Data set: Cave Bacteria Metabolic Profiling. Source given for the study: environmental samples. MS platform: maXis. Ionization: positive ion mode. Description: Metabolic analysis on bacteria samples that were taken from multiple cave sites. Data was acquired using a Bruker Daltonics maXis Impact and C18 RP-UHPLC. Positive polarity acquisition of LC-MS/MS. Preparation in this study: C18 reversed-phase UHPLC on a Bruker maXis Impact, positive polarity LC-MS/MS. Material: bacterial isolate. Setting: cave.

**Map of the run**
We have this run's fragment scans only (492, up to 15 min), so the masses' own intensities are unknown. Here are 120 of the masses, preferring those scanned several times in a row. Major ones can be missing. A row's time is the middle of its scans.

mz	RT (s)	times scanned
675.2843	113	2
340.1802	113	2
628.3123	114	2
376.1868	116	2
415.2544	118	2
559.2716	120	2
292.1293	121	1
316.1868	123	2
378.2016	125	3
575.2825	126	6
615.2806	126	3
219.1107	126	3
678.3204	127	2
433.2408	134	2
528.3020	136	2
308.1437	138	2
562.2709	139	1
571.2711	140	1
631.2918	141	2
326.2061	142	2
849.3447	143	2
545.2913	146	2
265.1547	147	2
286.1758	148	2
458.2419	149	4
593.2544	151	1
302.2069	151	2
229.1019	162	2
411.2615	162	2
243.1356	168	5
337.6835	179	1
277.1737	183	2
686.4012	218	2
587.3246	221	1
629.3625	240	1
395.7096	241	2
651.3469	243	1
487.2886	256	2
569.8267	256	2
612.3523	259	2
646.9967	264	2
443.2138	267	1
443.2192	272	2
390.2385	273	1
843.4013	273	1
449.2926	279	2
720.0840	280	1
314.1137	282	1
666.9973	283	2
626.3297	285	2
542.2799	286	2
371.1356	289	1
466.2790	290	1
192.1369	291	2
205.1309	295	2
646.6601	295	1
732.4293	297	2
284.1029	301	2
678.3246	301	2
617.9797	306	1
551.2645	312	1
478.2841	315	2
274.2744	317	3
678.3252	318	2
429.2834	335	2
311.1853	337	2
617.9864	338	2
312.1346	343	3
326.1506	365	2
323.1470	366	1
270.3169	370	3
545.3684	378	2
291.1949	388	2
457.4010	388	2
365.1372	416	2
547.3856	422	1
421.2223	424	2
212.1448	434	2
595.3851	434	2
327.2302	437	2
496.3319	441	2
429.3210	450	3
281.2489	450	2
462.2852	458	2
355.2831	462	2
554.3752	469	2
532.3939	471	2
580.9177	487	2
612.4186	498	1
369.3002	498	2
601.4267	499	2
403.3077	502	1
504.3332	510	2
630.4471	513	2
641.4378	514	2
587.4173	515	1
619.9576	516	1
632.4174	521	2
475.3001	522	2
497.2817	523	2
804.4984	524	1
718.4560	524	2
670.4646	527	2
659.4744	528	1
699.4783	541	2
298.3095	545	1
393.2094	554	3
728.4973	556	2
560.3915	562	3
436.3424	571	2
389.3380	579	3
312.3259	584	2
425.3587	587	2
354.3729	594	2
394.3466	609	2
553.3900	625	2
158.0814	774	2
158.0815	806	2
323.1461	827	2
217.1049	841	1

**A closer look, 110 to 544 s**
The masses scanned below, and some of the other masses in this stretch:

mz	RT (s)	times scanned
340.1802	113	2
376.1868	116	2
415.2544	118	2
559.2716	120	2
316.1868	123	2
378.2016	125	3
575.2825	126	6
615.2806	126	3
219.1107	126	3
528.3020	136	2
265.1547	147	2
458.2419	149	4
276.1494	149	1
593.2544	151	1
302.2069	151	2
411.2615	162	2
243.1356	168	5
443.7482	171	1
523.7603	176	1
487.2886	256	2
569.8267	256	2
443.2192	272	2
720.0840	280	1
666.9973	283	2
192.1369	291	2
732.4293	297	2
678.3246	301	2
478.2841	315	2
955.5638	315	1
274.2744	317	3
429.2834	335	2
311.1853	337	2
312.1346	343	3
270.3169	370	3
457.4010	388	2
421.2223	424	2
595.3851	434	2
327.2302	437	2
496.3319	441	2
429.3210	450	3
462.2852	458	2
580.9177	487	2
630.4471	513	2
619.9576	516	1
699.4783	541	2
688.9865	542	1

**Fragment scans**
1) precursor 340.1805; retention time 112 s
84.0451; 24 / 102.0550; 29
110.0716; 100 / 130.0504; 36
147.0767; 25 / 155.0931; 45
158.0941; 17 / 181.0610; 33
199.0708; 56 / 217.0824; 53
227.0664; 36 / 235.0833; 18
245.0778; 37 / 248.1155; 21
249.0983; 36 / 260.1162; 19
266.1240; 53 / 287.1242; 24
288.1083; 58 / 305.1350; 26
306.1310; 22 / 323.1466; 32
Low-mass fragments fit 102.0550 C4H8NO2+, 84.0451 C4H6NO+. Possible markers: 84.0451 (glutamate or glutamine fragment).

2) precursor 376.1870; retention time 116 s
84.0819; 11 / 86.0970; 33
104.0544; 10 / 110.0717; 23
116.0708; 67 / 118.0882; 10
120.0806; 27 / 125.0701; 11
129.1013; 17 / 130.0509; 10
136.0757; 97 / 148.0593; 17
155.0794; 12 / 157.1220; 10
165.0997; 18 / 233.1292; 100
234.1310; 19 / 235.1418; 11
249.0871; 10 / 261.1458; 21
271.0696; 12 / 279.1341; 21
Tentative composition C19H26N3O5+. Estimated probability 0.58.
Candidates for C19H25N3O5 [M+H]+, with the chance of each: 20% Tyr-Pro-Pro, NC(Cc1ccc(O)cc1)C(=O)N1CCCC1C(=O)N1CCCC1C(=O)O; 14% Pro-Tyr-Pro, O=C(NC(Cc1ccc(O)cc1)C(=O)N1CCCC1C(=O)O)C1CCCN1; 66% none of these
Peak formulas, by exact mass: 279.1341 C14H19N2O4+ loss of C5H7NO; 249.0871 C12H13N2O4+; 233.1292 C13H17N2O2+; 157.1220 C9H17O2+; 148.0593 C5H10NO4+; 136.0757 C8H10NO+; 130.0509 C5H8NO3+; 129.1013 C6H13N2O+; 125.0701 C6H9N2O+; 120.0806 C8H10N+; 118.0882 C5H12NO2+; 116.0708 C5H10NO2+; 110.0717 C5H8N3+; 86.0970 C5H12N+; 84.0819 C5H10N+

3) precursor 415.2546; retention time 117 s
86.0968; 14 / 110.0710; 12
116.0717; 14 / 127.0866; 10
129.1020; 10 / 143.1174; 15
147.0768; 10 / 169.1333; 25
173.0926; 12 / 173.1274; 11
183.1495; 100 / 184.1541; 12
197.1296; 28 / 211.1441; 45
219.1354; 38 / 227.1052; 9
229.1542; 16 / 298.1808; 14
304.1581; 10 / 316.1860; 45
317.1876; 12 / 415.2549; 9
Likely formula C19H34N4O6 ([M+H]+, ion C19H35N4O6+). Estimated probability 0.89. Likely class: Polypeptides.
Peak formulas, by exact mass: 415.2549 C19H35N4O6+ precursor; 316.1860 C14H26N3O5+ loss of C5H9NO; 304.1581 C17H22NO4+; 229.1542 C11H21N2O3+; 219.1354 C9H19N2O4+; 211.1441 C11H19N2O2+; 197.1296 C10H17N2O2+; 183.1495 C10H19N2O+; 173.1274 C8H17N2O2+; 173.0926 C7H13N2O3+; 169.1333 C9H17N2O+; 147.0768 C5H11N2O3+; 143.1174 C7H15N2O+; 129.1020 C6H13N2O+; 127.0866 C6H11N2O+; 116.0717 C5H10NO2+; 110.0710 C5H8N3+; 86.0968 C5H12N+

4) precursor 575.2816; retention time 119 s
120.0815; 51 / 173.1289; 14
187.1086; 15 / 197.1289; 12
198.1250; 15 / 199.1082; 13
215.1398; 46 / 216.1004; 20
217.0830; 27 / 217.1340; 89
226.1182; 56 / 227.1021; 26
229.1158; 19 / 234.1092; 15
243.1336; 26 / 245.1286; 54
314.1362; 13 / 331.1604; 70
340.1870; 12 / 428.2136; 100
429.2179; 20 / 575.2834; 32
Likely NC(=O)CCC(NC(=O)C1CCCN1C(=O)C1CCCN1C(=O)C(N)Cc1ccccc1)C(=O)NC(CO)C(=O)O or a close isomer (C27H38N6O8, [M+H]+). Estimated probability 0.73. Likely class: Polypeptides.
Peak formulas, by exact mass: 575.2834 C27H39N6O8+ precursor; 245.1286 C14H17N2O2+; 234.1092 C8H16N3O5+; 226.1182 C10H16N3O3+; 217.1340 C13H17N2O+; 215.1398 C10H19N2O3+; 199.1082 C9H15N2O3+; 198.1250 C9H16N3O2+; 197.1289 C10H17N2O2+; 187.1086 C8H15N2O3+; 173.1289 C8H17N2O2+; 120.0815 C8H10N+

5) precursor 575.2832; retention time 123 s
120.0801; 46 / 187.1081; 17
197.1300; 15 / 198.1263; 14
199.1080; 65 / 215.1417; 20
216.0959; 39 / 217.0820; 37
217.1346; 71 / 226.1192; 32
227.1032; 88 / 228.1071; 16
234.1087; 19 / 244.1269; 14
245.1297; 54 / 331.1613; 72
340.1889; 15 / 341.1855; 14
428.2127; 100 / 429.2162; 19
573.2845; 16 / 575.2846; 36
Likely NC(=O)CCC(NC(=O)C1CCCN1C(=O)C1CCCN1C(=O)C(N)Cc1ccccc1)C(=O)NC(CO)C(=O)O or a close isomer (C27H38N6O8, [M+H]+). Estimated probability 0.71. Likely class: Polypeptides.
Peak formulas, by exact mass: 575.2846 C27H39N6O8+ precursor; 245.1297 C14H17N2O2+; 234.1087 C8H16N3O5+; 226.1192 C10H16N3O3+; 217.1346 C13H17N2O+; 199.1080 C9H15N2O3+; 198.1263 C14H16N+; 197.1300 C10H17N2O2+; 187.1081 C8H15N2O3+; 120.0801 C8H10N+

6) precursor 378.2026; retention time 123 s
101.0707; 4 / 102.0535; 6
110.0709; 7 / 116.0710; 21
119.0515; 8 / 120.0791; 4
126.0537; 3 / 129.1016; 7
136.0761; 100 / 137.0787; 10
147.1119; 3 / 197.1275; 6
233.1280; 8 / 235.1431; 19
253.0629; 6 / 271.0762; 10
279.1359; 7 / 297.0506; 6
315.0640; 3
Likely Tyr-Val-Pro, CC(C)C(NC(=O)C(N)Cc1ccc(O)cc1)C(=O)N1CCCC1C(=O)O or a close isomer (C19H27N3O5, [M+H]+). Estimated probability 0.73. Likely class: Carboxylic acids and derivatives.
Peak formulas, by exact mass: 279.1359 C14H19N2O4+ loss of C5H9NO; 235.1431 C13H19N2O2+; 233.1280 C13H17N2O2+; 197.1275 C10H17N2O2+; 136.0761 C8H10NO+; 129.1016 C6H13N2O+; 120.0791 C8H10N+; 116.0710 C5H10NO2+; 110.0709 C5H8N3+; 102.0535 C4H8NO2+

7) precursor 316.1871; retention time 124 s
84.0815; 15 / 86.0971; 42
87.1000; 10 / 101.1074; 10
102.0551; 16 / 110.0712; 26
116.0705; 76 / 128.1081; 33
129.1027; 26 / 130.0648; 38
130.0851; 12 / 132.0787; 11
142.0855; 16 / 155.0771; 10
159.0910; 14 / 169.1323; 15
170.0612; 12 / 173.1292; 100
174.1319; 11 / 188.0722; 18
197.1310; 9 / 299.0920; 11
Likely formula C14H25N3O5 ([M+H]+, ion C14H26N3O5+). Estimated probability 0.83.
Candidates for C14H25N3O5 [M+H]+, with the chance of each: 20% Thr-Val-Pro, CC(C)C(NC(=O)C(N)C(C)O)C(=O)N1CCCC1C(=O)O; 11% Ser-Leu-Pro, CC(C)CC(NC(=O)C(N)CO)C(=O)N1CCCC1C(=O)O; 10% Ser-Ile-Pro, CCC(C)C(NC(=O)C(N)CO)C(=O)N1CCCC1C(=O)O; 7% Leu-Ser-Pro, CC(C)CC(N)C(=O)NC(CO)C(=O)N1CCCC1C(=O)O; 3% Val-Thr-Pro, CC(C)C(N)C(=O)NC(C(=O)N1CCCC1C(=O)O)C(C)O; 49% none of these
Peak formulas, by exact mass: 197.1310 C10H17N2O2+; 188.0722 C11H10NO2+; 173.1292 C8H17N2O2+; 170.0612 C11H8NO+; 169.1323 C9H17N2O+; 159.0910 C10H11N2+; 142.0855 C7H12NO2+; 130.0851 C6H12NO2+; 130.0648 C9H8N+; 129.1027 C6H13N2O+; 128.1081 C7H14NO+; 116.0705 C5H10NO2+; 110.0712 C5H8N3+; 102.0551 C4H8NO2+; 101.1074 C5H13N2+; 86.0971 C5H12N+; 84.0815 C5H10N+

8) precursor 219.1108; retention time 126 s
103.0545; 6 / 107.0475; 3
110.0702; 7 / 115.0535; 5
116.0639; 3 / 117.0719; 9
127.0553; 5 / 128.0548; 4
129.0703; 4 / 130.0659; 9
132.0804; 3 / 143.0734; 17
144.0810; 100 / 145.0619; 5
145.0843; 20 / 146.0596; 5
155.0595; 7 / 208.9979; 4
Likely formula C12H14N2O2 ([M+H]+, ion C12H15N2O2+). Estimated probability 0.84. Likely class: Indoles and derivatives.
Peak formulas, by exact mass: 155.0595 C10H7N2+; 146.0596 C9H8NO+ loss of C3H7NO; 144.0810 C10H10N+ loss of C2H5NO2; 130.0659 C9H8N+ loss of C3H7NO2; 129.0703 C10H9+ loss of C2H6N2O2; 127.0553 C10H7+ loss of C2H8N2O2; 115.0535 C9H7+; 103.0545 C8H7+

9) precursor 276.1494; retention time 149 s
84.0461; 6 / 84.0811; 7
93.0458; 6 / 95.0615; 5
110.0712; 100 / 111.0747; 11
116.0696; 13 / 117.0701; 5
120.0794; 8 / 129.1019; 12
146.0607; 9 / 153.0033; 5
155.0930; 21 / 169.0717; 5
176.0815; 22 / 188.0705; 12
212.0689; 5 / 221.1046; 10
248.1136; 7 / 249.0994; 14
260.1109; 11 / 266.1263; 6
Low-mass fragments fit 116.0696 C5H10NO2+, 95.0615 C5H7N2+, 84.0811 C5H10N+, 84.0461 C4H6NO+.

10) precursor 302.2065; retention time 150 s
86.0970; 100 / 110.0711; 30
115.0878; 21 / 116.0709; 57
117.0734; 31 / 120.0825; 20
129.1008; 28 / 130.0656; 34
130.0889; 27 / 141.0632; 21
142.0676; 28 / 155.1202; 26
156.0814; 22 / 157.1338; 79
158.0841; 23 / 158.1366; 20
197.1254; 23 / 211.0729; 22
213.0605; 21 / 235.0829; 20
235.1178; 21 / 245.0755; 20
Low-mass fragments fit 116.0709 C5H10NO2+, 115.0878 C5H11N2O+, 86.0970 C5H12N+. Possible markers: 86.0970 (leucine or isoleucine immonium).

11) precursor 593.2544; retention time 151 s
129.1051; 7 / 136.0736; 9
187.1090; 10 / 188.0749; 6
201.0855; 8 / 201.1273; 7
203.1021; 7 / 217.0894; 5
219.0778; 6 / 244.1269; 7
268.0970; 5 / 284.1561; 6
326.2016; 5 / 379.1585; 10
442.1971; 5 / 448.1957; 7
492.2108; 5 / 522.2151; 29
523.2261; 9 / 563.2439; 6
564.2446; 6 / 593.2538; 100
Losses from the precursor: CH2O to 563.2439.

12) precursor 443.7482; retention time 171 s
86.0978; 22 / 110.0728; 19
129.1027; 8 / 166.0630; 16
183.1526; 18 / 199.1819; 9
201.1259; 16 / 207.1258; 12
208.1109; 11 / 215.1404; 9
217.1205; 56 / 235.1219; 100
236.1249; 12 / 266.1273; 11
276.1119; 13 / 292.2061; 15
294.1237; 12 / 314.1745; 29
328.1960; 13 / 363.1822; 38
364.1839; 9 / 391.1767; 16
Low-mass fragments fit 86.0978 C5H12N+. Possible markers: 86.0978 (leucine or isoleucine immonium).

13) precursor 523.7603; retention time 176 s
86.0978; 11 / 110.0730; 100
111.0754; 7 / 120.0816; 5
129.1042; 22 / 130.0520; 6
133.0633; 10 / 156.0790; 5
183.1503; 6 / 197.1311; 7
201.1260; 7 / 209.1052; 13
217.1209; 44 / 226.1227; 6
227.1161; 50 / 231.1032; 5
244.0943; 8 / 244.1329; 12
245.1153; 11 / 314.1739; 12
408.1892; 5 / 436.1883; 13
Low-mass fragments fit 129.1042 C6H13N2O+, 86.0978 C5H12N+.

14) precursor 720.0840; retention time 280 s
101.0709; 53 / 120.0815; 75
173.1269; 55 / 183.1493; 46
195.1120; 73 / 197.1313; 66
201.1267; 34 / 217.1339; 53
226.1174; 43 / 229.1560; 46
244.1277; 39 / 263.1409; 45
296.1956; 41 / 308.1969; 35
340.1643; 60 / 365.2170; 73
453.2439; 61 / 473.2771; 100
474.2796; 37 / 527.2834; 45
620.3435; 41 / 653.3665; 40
Low-mass fragments fit 101.0709 C4H9N2O+.

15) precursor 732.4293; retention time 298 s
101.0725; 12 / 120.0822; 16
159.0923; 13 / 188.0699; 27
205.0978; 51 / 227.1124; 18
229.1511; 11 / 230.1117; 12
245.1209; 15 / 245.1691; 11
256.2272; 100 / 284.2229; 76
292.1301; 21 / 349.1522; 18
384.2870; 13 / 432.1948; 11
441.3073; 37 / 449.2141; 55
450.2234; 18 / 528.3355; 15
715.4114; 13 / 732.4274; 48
Likely formula C36H57N7O9 ([M+H]+, ion C36H58N7O9+). Estimated probability 0.90. Likely class: Polypeptides.
Peak formulas, by exact mass: 732.4274 C36H58N7O9+ precursor; 715.4114 C36H55N6O9+ loss of NH3; 205.0978 C11H13N2O2+; 159.0923 C10H11N2+; 120.0822 C8H10N+; 101.0725 C4H9N2O+

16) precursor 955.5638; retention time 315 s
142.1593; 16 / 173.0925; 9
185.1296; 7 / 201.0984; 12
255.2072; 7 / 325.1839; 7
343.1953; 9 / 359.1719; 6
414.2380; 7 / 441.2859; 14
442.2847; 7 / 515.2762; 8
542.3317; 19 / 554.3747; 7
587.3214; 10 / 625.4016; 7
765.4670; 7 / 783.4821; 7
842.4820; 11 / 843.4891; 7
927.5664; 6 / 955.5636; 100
Losses from the precursor: CO to 927.5664. Low-mass fragments fit 142.1593 C9H20N+.

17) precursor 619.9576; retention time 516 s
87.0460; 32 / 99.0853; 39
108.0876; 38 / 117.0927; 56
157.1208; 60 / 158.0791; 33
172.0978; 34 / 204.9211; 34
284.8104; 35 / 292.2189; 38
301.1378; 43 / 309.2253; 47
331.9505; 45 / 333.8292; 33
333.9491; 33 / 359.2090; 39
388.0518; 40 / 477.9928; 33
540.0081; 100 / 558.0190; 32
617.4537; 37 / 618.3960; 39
Low-mass fragments fit 117.0927 C6H13O2+, 87.0460 C4H7O2+.

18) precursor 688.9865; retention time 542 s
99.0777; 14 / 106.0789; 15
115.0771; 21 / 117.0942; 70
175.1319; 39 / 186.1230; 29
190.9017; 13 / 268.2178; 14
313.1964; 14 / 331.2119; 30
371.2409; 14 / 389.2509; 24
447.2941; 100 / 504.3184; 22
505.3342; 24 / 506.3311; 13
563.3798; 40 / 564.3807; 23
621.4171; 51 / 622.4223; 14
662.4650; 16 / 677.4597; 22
Low-mass fragments fit 115.0771 C6H11O2+.

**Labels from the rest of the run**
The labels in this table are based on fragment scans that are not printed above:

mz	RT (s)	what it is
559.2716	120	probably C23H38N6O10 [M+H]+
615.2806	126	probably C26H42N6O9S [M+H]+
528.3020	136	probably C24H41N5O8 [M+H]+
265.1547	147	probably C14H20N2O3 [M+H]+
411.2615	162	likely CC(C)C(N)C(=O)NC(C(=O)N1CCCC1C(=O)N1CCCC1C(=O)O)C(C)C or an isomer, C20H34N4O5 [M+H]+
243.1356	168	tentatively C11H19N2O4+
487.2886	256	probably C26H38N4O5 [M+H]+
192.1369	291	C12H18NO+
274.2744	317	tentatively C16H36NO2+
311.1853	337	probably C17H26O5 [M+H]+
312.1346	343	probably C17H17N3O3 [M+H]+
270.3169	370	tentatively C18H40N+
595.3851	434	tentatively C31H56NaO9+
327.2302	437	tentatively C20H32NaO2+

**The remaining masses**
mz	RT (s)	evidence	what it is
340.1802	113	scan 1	unassigned
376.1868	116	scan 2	tentatively C19H26N3O5+
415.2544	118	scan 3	probably C19H34N4O6 [M+H]+
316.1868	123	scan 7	probably C14H25N3O5 [M+H]+
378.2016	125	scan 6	likely Tyr-Val-Pro or an isomer, C19H27N3O5 [M+H]+
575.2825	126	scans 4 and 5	likely NC(=O)CCC(NC(=O)C1CCCN1C(=O)C1CCCN1C(=O)C(N)Cc1ccccc1)C(=O)NC(CO)C(=O)O or an isomer, C27H38N6O8 [M+H]+
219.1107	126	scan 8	probably C12H14N2O2 [M+H]+
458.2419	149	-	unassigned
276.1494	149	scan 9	unassigned
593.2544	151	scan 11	unassigned
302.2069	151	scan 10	unassigned
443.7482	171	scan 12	unassigned
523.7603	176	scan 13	unassigned
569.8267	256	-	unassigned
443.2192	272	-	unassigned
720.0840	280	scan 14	unassigned
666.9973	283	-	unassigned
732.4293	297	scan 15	probably C36H57N7O9 [M+H]+
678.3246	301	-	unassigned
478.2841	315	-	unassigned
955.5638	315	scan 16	unassigned
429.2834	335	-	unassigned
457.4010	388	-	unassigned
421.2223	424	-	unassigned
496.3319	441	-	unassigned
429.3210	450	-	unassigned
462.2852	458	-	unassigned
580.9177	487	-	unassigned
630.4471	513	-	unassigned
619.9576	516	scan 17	unassigned
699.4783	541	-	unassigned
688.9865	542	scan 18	unassigned